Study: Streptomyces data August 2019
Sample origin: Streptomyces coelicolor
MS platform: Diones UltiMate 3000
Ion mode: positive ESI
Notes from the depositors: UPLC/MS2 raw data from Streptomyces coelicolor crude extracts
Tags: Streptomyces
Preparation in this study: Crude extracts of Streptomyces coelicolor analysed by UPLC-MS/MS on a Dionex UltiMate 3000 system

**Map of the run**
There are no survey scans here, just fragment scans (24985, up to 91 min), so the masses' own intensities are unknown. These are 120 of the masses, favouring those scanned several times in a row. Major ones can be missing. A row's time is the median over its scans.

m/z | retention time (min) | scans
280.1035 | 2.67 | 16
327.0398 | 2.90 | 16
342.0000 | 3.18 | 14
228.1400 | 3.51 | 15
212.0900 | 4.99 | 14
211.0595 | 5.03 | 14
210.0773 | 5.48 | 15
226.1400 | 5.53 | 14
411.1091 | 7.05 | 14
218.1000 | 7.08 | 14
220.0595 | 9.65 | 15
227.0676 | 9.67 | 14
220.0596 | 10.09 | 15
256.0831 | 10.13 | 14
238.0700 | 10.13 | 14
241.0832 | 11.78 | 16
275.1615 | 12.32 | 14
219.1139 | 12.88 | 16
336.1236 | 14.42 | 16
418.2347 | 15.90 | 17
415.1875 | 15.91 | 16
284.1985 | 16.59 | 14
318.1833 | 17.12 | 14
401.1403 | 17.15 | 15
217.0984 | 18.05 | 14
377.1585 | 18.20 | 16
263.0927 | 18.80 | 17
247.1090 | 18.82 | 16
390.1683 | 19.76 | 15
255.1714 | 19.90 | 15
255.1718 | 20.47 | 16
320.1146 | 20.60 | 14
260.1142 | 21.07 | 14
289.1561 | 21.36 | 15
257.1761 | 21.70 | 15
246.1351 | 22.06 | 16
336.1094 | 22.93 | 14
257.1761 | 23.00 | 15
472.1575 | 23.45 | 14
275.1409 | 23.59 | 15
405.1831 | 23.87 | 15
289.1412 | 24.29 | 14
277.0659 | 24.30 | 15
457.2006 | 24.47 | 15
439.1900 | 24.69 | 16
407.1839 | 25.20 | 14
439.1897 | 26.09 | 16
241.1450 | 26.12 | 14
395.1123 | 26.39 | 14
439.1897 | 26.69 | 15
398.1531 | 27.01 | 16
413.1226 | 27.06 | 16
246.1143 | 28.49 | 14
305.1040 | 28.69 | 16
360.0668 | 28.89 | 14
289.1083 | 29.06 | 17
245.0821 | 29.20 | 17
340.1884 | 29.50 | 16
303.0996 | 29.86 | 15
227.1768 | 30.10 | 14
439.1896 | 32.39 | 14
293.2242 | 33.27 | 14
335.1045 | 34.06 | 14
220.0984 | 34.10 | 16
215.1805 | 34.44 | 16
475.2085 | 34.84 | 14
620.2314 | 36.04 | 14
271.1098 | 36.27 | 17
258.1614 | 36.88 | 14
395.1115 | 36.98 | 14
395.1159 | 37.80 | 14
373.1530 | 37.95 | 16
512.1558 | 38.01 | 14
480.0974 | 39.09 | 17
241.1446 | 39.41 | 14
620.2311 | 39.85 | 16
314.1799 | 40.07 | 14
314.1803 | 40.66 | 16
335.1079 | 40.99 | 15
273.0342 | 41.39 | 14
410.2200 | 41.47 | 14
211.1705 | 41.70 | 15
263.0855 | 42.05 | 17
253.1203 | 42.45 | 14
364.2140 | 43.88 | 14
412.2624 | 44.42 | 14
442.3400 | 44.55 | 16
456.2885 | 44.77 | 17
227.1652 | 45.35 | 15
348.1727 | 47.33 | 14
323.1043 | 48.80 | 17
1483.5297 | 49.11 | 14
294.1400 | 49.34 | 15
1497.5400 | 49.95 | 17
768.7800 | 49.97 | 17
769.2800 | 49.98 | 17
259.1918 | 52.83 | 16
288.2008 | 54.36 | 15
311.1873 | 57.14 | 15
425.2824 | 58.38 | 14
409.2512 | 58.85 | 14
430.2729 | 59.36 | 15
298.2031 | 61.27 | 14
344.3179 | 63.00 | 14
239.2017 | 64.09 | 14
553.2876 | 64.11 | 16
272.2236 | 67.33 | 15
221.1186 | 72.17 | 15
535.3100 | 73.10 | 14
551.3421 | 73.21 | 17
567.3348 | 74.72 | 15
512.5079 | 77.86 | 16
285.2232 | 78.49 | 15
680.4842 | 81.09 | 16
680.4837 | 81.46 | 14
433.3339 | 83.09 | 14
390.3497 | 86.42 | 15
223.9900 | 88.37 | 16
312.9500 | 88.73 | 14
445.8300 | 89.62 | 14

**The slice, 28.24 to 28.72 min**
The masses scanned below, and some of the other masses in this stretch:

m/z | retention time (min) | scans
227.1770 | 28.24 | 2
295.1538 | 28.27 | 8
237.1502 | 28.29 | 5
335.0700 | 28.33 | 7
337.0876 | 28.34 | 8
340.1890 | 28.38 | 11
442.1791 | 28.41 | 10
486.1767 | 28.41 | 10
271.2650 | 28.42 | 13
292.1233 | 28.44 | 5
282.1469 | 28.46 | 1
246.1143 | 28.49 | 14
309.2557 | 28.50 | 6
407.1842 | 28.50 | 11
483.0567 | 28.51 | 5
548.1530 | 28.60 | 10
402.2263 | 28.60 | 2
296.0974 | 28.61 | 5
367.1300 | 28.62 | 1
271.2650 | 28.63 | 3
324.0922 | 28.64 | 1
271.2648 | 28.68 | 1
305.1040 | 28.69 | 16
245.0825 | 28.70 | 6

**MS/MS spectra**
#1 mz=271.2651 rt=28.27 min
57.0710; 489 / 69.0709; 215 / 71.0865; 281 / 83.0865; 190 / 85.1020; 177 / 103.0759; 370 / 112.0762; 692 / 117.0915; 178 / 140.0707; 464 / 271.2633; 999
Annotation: C17H35O2+; most likely C17H34O2 as [M+H]+. No structure assigned. Confidence 0.95. Class: Fatty Acyls.
Fragment ions:
57.0710 = C4H9+
69.0709 = C5H9+
71.0865 = C5H11+
83.0865 = C6H11+
85.1020 = C6H13+
103.0759 = C5H11O2+
117.0915 = C6H13O2+
271.2633 = C17H35O2+ precursor
Possible structures for C17H34O2 [M+H]+ (probability):
Methyl hexadecanoate, CCCCCCCCCCCCCCCC(=O)OC 37%
something else 63%

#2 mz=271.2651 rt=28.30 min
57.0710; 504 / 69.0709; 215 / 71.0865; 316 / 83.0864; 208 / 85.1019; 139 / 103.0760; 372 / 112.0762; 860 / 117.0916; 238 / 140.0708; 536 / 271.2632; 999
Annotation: C17H35O2+; most likely C17H34O2 as [M+H]+. No structure assigned. Confidence 0.94. Class: Fatty Acyls.
Fragment ions:
57.0710 = C4H9+
69.0709 = C5H9+
71.0865 = C5H11+
83.0864 = C6H11+
85.1019 = C6H13+
103.0760 = C5H11O2+
117.0916 = C6H13O2+
271.2632 = C17H35O2+ precursor
Possible structures for C17H34O2 [M+H]+ (probability):
Methyl hexadecanoate, CCCCCCCCCCCCCCCC(=O)OC 37%
something else 63%

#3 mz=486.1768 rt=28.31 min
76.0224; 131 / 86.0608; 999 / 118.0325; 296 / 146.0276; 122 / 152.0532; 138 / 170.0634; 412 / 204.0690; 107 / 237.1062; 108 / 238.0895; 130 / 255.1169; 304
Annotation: Best ion formula, uncertain: C21H32N3O6S2+. Confidence 0.65.
Fragment ions:
76.0224 = C2H6NS+
86.0608 = C4H8NO+
118.0325 = C4H8NOS+
146.0276 = C5H8NO2S+
152.0532 = C8H10NS+
170.0634 = C8H12NOS+
204.0690 = C8H14NO3S+
237.1062 = C12H17N2OS+
238.0895 = C12H16NO2S+

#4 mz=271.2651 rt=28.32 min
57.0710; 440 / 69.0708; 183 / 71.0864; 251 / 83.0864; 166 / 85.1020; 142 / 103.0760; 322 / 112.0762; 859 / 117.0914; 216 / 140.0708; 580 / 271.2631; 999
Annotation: C17H35O2+; most likely C17H34O2 as [M+H]+. No structure assigned. Confidence 0.94. Class: Fatty Acyls.
Fragment ions:
57.0710 = C4H9+
69.0708 = C5H9+
71.0864 = C5H11+
83.0864 = C6H11+
85.1020 = C6H13+
103.0760 = C5H11O2+
117.0914 = C6H13O2+
271.2631 = C17H35O2+ precursor
Possible structures for C17H34O2 [M+H]+ (probability):
Methyl hexadecanoate, CCCCCCCCCCCCCCCC(=O)OC 36%
something else 64%

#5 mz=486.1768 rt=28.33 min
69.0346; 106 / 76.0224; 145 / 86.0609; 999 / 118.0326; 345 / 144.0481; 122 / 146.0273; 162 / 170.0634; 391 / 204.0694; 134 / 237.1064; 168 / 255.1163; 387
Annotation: Best ion formula, uncertain: C21H32N3O6S2+. Confidence 0.65.
Fragment ions:
69.0346 = C4H5O+
76.0224 = C2H6NS+
86.0609 = C4H8NO+
118.0326 = C4H8NOS+
144.0481 = C6H10NOS+
146.0273 = C5H8NO2S+
170.0634 = C8H12NOS+
204.0694 = C8H14NO3S+
237.1064 = C12H17N2OS+

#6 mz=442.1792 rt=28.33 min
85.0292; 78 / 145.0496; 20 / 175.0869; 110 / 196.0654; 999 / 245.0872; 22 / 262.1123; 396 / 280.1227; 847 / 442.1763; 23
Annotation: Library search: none. No formula scored well. Precursor loses C6H12O6 to 262.1123. By mass alone: 85.0292 C4H5O2+.

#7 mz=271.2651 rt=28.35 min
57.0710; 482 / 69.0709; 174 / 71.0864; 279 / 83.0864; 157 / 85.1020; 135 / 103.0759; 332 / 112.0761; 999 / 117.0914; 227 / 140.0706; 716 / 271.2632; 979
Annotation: C17H35O2+; most likely C17H34O2 as [M+H]+. No structure assigned. Confidence 0.93. Class: Fatty Acyls.
Fragment ions:
57.0710 = C4H9+
69.0709 = C5H9+
71.0864 = C5H11+
83.0864 = C6H11+
85.1020 = C6H13+
103.0759 = C5H11O2+
117.0914 = C6H13O2+
271.2632 = C17H35O2+ precursor
Possible structures for C17H34O2 [M+H]+ (probability):
Methyl hexadecanoate, CCCCCCCCCCCCCCCC(=O)OC 36%
something else 64%

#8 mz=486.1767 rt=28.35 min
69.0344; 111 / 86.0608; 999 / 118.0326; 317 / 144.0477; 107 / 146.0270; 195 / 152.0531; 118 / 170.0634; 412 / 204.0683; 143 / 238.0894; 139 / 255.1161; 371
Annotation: Best ion formula, uncertain: C21H32N3O6S2+. Confidence 0.65.
Fragment ions:
69.0344 = C4H5O+
86.0608 = C4H8NO+
118.0326 = C4H8NOS+
144.0477 = C6H10NOS+
146.0270 = C5H8NO2S+
152.0531 = C8H10NS+
170.0634 = C8H12NOS+
238.0894 = C12H16NO2S+

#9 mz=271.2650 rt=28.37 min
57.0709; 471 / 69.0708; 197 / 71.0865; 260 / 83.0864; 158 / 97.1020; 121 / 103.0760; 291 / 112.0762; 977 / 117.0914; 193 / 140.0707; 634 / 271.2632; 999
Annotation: C17H35O2+; most likely C17H34O2 as [M+H]+. No structure assigned. Confidence 0.93. Class: Fatty Acyls.
Fragment ions:
57.0709 = C4H9+
69.0708 = C5H9+
71.0865 = C5H11+
83.0864 = C6H11+
97.1020 = C7H13+
103.0760 = C5H11O2+
117.0914 = C6H13O2+
271.2632 = C17H35O2+ precursor
Possible structures for C17H34O2 [M+H]+ (probability):
Methyl hexadecanoate, CCCCCCCCCCCCCCCC(=O)OC 36%
something else 64%

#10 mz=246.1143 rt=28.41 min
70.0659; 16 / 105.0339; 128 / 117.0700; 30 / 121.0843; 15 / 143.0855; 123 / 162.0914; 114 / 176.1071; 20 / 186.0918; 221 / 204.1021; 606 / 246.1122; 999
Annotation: The ion is C14H16NO3+. Confidence 1.00.
Fragment ions:
105.0339 = C7H5O+
117.0700 = C9H9+
143.0855 = C11H11+
162.0914 = C10H12NO+
186.0918 = C12H12NO+
204.1021 = C12H14NO2+
246.1122 = C14H16NO3+ precursor

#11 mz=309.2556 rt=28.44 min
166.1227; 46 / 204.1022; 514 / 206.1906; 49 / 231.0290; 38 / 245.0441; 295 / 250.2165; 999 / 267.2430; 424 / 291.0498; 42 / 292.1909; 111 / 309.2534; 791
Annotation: Best ion formula, uncertain: C18H33N2O2+. Confidence 0.58.
Fragment ions:
166.1227 = C10H16NO+
206.1906 = C14H24N+
250.2165 = C16H28NO+
267.2430 = C16H31N2O+
309.2534 = C18H33N2O2+ precursor
Possible structures for C18H32N2O2 [M+H]+ (probability):
CC(=O)NCC1C=C(C)C(CC(=O)NC(C)C)CC1C(C)C (in silico) 10%
N-[4-[2-(4-acetamidocyclohexyl)ethyl]cyclohexyl]acetamide, CC(=O)NC1CCC(CCC2CCC(NC(C)=O)CC2)CC1 4%
something else 86%

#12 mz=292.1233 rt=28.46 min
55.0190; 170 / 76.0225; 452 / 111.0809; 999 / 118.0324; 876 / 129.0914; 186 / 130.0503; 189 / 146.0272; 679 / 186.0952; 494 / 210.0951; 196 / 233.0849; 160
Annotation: C12H22NO5S+; most likely C12H21NO5S as [M+H]+. No structure assigned. Confidence 0.83. Class: Carboxylic acids and derivatives.
Fragment ions:
55.0190 = C3H3O+
76.0225 = C2H6NS+
111.0809 = C7H11O+
118.0324 = C4H8NOS+
129.0914 = C7H13O2+
130.0503 = C5H8NO3+
146.0272 = C5H8NO2S+
186.0952 = C9H16NOS+
210.0951 = C11H16NOS+
233.0849 = C10H17O4S+

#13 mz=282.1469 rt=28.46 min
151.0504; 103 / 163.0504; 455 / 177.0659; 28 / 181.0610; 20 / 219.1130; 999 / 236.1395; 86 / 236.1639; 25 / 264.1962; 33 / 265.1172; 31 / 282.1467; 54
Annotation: C13H20N3O4+; most likely C13H19N3O4 as [M+H]+. No structure assigned. Confidence 0.77. Class: Carboxylic acids and derivatives.
Fragment ions:
151.0504 = C7H7N2O2+
163.0504 = C8H7N2O2+
219.1130 = C12H15N2O2+
236.1395 = C12H18N3O2+
282.1467 = C13H20N3O4+ precursor

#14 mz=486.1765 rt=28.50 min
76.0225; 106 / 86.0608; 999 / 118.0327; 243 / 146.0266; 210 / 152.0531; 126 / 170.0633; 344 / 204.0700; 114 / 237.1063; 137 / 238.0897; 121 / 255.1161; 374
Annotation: Best ion formula, uncertain: C21H32N3O6S2+. Confidence 0.65.
Fragment ions:
76.0225 = C2H6NS+
86.0608 = C4H8NO+
118.0327 = C4H8NOS+
146.0266 = C5H8NO2S+
152.0531 = C8H10NS+
170.0633 = C8H12NOS+
204.0700 = C8H14NO3S+
237.1063 = C12H17N2OS+
238.0897 = C12H16NO2S+

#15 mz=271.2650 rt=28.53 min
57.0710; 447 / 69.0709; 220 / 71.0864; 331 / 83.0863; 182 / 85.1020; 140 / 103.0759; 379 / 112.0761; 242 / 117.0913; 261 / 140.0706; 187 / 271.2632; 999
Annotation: C17H35O2+; most likely C17H34O2 as [M+H]+. No structure assigned. Confidence 0.97. Class: Fatty Acyls.
Fragment ions:
57.0710 = C4H9+
69.0709 = C5H9+
71.0864 = C5H11+
83.0863 = C6H11+
85.1020 = C6H13+
103.0759 = C5H11O2+
117.0913 = C6H13O2+
271.2632 = C17H35O2+ precursor
Possible structures for C17H34O2 [M+H]+ (probability):
Methyl hexadecanoate, CCCCCCCCCCCCCCCC(=O)OC 38%
something else 62%

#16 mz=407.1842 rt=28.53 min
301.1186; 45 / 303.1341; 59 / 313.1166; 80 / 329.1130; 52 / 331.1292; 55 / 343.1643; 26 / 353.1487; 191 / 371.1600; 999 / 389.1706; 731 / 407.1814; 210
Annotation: C20H27N2O7+; most likely C20H26N2O7 as [M+H]+. No structure assigned. Confidence 0.77.
Fragment ions:
301.1186 = C16H17N2O4+
303.1341 = C16H19N2O4+
329.1130 = C17H17N2O5+
331.1292 = C17H19N2O5+
371.1600 = C20H23N2O5+
389.1706 = C20H25N2O6+
407.1814 = C20H27N2O7+ precursor

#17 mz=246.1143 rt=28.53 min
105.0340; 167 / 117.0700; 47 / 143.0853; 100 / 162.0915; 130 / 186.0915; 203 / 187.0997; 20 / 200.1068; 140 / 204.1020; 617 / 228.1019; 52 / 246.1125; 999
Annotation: The ion is C14H16NO3+. Confidence 1.00.
Fragment ions:
105.0340 = C7H5O+
117.0700 = C9H9+
143.0853 = C11H11+
162.0915 = C10H12NO+
186.0915 = C12H12NO+
200.1068 = C13H14NO+
204.1020 = C12H14NO2+
228.1019 = C14H14NO2+
246.1125 = C14H16NO3+ precursor

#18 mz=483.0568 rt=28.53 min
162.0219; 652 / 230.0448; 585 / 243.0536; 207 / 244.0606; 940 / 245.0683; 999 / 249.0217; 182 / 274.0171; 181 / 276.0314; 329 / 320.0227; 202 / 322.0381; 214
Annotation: Best ion formula, uncertain: C19H19N2O9S2+. Confidence 0.69.
Fragment ions:
162.0219 = C5H8NO3S+
230.0448 = C12H8NO4+
244.0606 = C13H10NO4+
274.0171 = C13H8NO4S+
320.0227 = C14H10NO6S+

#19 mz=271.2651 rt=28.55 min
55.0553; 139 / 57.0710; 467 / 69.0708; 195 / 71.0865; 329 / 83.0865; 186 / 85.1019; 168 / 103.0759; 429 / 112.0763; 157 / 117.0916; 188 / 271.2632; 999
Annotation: C17H35O2+; most likely C17H34O2 as [M+H]+. No structure assigned. Confidence 0.98. Class: Fatty Acyls.
Fragment ions:
55.0553 = C4H7+
57.0710 = C4H9+
69.0708 = C5H9+
71.0865 = C5H11+
83.0865 = C6H11+
85.1019 = C6H13+
103.0759 = C5H11O2+
117.0916 = C6H13O2+
271.2632 = C17H35O2+ precursor
Possible structures for C17H34O2 [M+H]+ (probability):
Methyl hexadecanoate, CCCCCCCCCCCCCCCC(=O)OC 38%
something else 62%

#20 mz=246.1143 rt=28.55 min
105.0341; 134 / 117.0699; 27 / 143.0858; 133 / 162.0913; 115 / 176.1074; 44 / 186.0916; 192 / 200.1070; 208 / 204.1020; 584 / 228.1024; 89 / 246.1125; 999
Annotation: The ion is C14H16NO3+. Confidence 1.00.
Fragment ions:
105.0341 = C7H5O+
117.0699 = C9H9+
143.0858 = C11H11+
162.0913 = C10H12NO+
176.1074 = C11H14NO+
186.0916 = C12H12NO+
200.1070 = C13H14NO+
204.1020 = C12H14NO2+
228.1024 = C14H14NO2+
246.1125 = C14H16NO3+ precursor

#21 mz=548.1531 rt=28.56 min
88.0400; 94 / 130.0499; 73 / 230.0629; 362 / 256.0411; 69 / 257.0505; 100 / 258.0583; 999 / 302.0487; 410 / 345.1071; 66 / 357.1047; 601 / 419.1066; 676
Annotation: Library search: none. No formula scored well. Precursor loses C5H7NO3 to 419.1066. By mass alone: 130.0499 C5H8NO3+, 88.0400 C3H6NO2+.

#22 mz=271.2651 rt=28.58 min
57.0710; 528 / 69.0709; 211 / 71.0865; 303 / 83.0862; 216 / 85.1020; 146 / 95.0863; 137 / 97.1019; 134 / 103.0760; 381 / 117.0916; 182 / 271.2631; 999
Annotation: C17H35O2+; most likely C17H34O2 as [M+H]+. No structure assigned. Confidence 0.98. Class: Fatty Acyls.
Fragment ions:
57.0710 = C4H9+
69.0709 = C5H9+
71.0865 = C5H11+
83.0862 = C6H11+
85.1020 = C6H13+
95.0863 = C7H11+
97.1019 = C7H13+
103.0760 = C5H11O2+
117.0916 = C6H13O2+
271.2631 = C17H35O2+ precursor
Possible structures for C17H34O2 [M+H]+ (probability):
Methyl hexadecanoate, CCCCCCCCCCCCCCCC(=O)OC 38%
something else 62%

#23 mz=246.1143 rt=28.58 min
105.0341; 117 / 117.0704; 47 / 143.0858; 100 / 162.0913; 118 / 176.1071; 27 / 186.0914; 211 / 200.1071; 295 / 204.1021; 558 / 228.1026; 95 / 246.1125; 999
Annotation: The ion is C14H16NO3+. Confidence 1.00.
Fragment ions:
105.0341 = C7H5O+
117.0704 = C9H9+
143.0858 = C11H11+
162.0913 = C10H12NO+
176.1071 = C11H14NO+
186.0914 = C12H12NO+
200.1071 = C13H14NO+
204.1021 = C12H14NO2+
228.1026 = C14H14NO2+
246.1125 = C14H16NO3+ precursor

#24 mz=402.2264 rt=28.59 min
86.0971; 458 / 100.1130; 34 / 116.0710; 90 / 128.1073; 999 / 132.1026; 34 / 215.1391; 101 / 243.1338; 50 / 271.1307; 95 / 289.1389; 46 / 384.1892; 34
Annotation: Best ion formula, uncertain: C18H32N3O7+. Confidence 0.66.
Fragment ions:
86.0971 = C5H12N+
116.0710 = C5H10NO2+
128.1073 = C7H14NO+
215.1391 = C10H19N2O3+
243.1338 = C11H19N2O4+
271.1307 = C12H19N2O5+
289.1389 = C12H21N2O6+

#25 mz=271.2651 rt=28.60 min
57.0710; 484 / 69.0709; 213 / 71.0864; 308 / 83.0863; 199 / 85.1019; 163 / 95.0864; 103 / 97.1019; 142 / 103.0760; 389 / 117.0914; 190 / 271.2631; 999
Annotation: C17H35O2+; most likely C17H34O2 as [M+H]+. No structure assigned. Confidence 0.98. Class: Fatty Acyls.
Fragment ions:
57.0710 = C4H9+
69.0709 = C5H9+
71.0864 = C5H11+
83.0863 = C6H11+
85.1019 = C6H13+
95.0864 = C7H11+
97.1019 = C7H13+
103.0760 = C5H11O2+
117.0914 = C6H13O2+
271.2631 = C17H35O2+ precursor
Possible structures for C17H34O2 [M+H]+ (probability):
Methyl hexadecanoate, CCCCCCCCCCCCCCCC(=O)OC 38%
something else 62%

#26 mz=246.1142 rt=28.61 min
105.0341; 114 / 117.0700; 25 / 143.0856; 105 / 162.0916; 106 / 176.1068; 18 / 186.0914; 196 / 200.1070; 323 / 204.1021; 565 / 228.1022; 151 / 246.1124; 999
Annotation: The ion is C14H16NO3+. Confidence 1.00.
Fragment ions:
105.0341 = C7H5O+
117.0700 = C9H9+
143.0856 = C11H11+
162.0916 = C10H12NO+
186.0914 = C12H12NO+
200.1070 = C13H14NO+
204.1021 = C12H14NO2+
228.1022 = C14H14NO2+
246.1124 = C14H16NO3+ precursor

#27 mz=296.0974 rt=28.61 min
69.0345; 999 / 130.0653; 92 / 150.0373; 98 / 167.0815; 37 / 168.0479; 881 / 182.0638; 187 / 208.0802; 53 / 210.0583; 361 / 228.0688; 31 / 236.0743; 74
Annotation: Best ion formula, uncertain: C14H18NO4S+. Confidence 0.68.
Fragment ions:
69.0345 = C4H5O+
130.0653 = C9H8N+
150.0373 = C8H8NS+
168.0479 = C8H10NOS+
182.0638 = C9H12NOS+
208.0802 = C11H14NOS+
210.0583 = C10H12NO2S+
236.0743 = C12H14NO2S+

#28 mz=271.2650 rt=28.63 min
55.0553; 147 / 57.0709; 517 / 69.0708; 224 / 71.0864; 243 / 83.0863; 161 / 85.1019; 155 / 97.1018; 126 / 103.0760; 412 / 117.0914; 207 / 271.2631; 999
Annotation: C17H35O2+; most likely C17H34O2 as [M+H]+. No structure assigned. Confidence 0.99. Class: Fatty Acyls.
Fragment ions:
55.0553 = C4H7+
57.0709 = C4H9+
69.0708 = C5H9+
71.0864 = C5H11+
83.0863 = C6H11+
85.1019 = C6H13+
97.1018 = C7H13+
103.0760 = C5H11O2+
117.0914 = C6H13O2+
271.2631 = C17H35O2+ precursor
Possible structures for C17H34O2 [M+H]+ (probability):
Methyl hexadecanoate, CCCCCCCCCCCCCCCC(=O)OC 38%
something else 62%

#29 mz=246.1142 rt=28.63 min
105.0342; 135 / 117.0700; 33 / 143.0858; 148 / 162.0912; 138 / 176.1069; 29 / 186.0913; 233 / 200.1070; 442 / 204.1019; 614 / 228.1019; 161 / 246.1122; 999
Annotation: The ion is C14H16NO3+. Confidence 1.00.
Fragment ions:
105.0342 = C7H5O+
117.0700 = C9H9+
143.0858 = C11H11+
162.0912 = C10H12NO+
176.1069 = C11H14NO+
186.0913 = C12H12NO+
200.1070 = C13H14NO+
204.1019 = C12H14NO2+
228.1019 = C14H14NO2+
246.1122 = C14H16NO3+ precursor

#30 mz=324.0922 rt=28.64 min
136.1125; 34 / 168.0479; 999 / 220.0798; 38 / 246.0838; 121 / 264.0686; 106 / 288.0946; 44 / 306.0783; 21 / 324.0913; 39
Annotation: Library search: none. Ranked ion formulas (unconfirmed): C15H18NO5S+ 0.57. The first would be C15H17NO5S as [M+H]+. If C15H18NO5S+: assigned product ions: 264.0686 C13H14NO3S+, 168.0479 C8H10NOS+.

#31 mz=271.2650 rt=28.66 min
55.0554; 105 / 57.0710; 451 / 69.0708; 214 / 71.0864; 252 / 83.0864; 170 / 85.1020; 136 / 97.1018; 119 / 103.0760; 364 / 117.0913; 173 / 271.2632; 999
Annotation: C17H35O2+; most likely C17H34O2 as [M+H]+. No structure assigned. Confidence 0.99. Class: Fatty Acyls.
Fragment ions:
57.0710 = C4H9+
69.0708 = C5H9+
71.0864 = C5H11+
83.0864 = C6H11+
85.1020 = C6H13+
97.1018 = C7H13+
103.0760 = C5H11O2+
117.0913 = C6H13O2+
271.2632 = C17H35O2+ precursor
Possible structures for C17H34O2 [M+H]+ (probability):
Methyl hexadecanoate, CCCCCCCCCCCCCCCC(=O)OC 38%
something else 62%

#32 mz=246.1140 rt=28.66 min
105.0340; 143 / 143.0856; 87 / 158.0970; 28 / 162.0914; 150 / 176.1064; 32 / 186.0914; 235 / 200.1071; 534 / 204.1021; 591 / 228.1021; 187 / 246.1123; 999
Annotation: The ion is C14H16NO3+. Confidence 1.00.
Fragment ions:
105.0340 = C7H5O+
143.0856 = C11H11+
158.0970 = C11H12N+
162.0914 = C10H12NO+
186.0914 = C12H12NO+
200.1071 = C13H14NO+
204.1021 = C12H14NO2+
228.1021 = C14H14NO2+
246.1123 = C14H16NO3+ precursor

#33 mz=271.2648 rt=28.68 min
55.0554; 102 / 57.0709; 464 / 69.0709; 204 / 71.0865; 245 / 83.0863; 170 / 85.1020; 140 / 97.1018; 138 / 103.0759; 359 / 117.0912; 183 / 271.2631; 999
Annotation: C17H35O2+; most likely C17H34O2 as [M+H]+. No structure assigned. Confidence 0.99. Class: Fatty Acyls.
Fragment ions:
57.0709 = C4H9+
69.0709 = C5H9+
71.0865 = C5H11+
83.0863 = C6H11+
85.1020 = C6H13+
97.1018 = C7H13+
103.0759 = C5H11O2+
117.0912 = C6H13O2+
271.2631 = C17H35O2+ precursor
Possible structures for C17H34O2 [M+H]+ (probability):
Methyl hexadecanoate, CCCCCCCCCCCCCCCC(=O)OC 38%
something else 62%

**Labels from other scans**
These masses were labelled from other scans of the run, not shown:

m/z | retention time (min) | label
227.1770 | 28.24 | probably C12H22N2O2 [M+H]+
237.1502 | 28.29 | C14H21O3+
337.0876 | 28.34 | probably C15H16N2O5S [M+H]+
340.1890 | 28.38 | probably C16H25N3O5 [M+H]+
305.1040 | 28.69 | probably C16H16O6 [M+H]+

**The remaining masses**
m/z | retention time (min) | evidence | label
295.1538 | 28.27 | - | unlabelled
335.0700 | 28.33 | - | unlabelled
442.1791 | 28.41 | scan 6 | unlabelled
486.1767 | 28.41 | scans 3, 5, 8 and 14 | tentatively C21H32N3O6S2+
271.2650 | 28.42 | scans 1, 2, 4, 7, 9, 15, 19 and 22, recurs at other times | probably C17H34O2 [M+H]+ (perhaps background, or a peak's tail)
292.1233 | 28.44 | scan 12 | probably C12H21NO5S [M+H]+
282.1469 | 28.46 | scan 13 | probably C13H19N3O4 [M+H]+
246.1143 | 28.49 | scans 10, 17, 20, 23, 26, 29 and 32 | C14H16NO3+
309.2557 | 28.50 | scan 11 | tentatively C18H33N2O2+
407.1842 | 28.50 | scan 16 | probably C20H26N2O7 [M+H]+
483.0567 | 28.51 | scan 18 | tentatively C19H19N2O9S2+
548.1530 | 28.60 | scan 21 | unlabelled
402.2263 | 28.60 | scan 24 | tentatively C18H32N3O7+
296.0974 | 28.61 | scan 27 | tentatively C14H18NO4S+
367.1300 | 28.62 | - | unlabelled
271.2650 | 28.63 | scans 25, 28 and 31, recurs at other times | probably C17H34O2 [M+H]+ (perhaps background, or a peak's tail)
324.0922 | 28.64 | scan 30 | unlabelled
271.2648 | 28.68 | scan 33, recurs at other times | probably C17H34O2 [M+H]+ (perhaps background, or a peak's tail)
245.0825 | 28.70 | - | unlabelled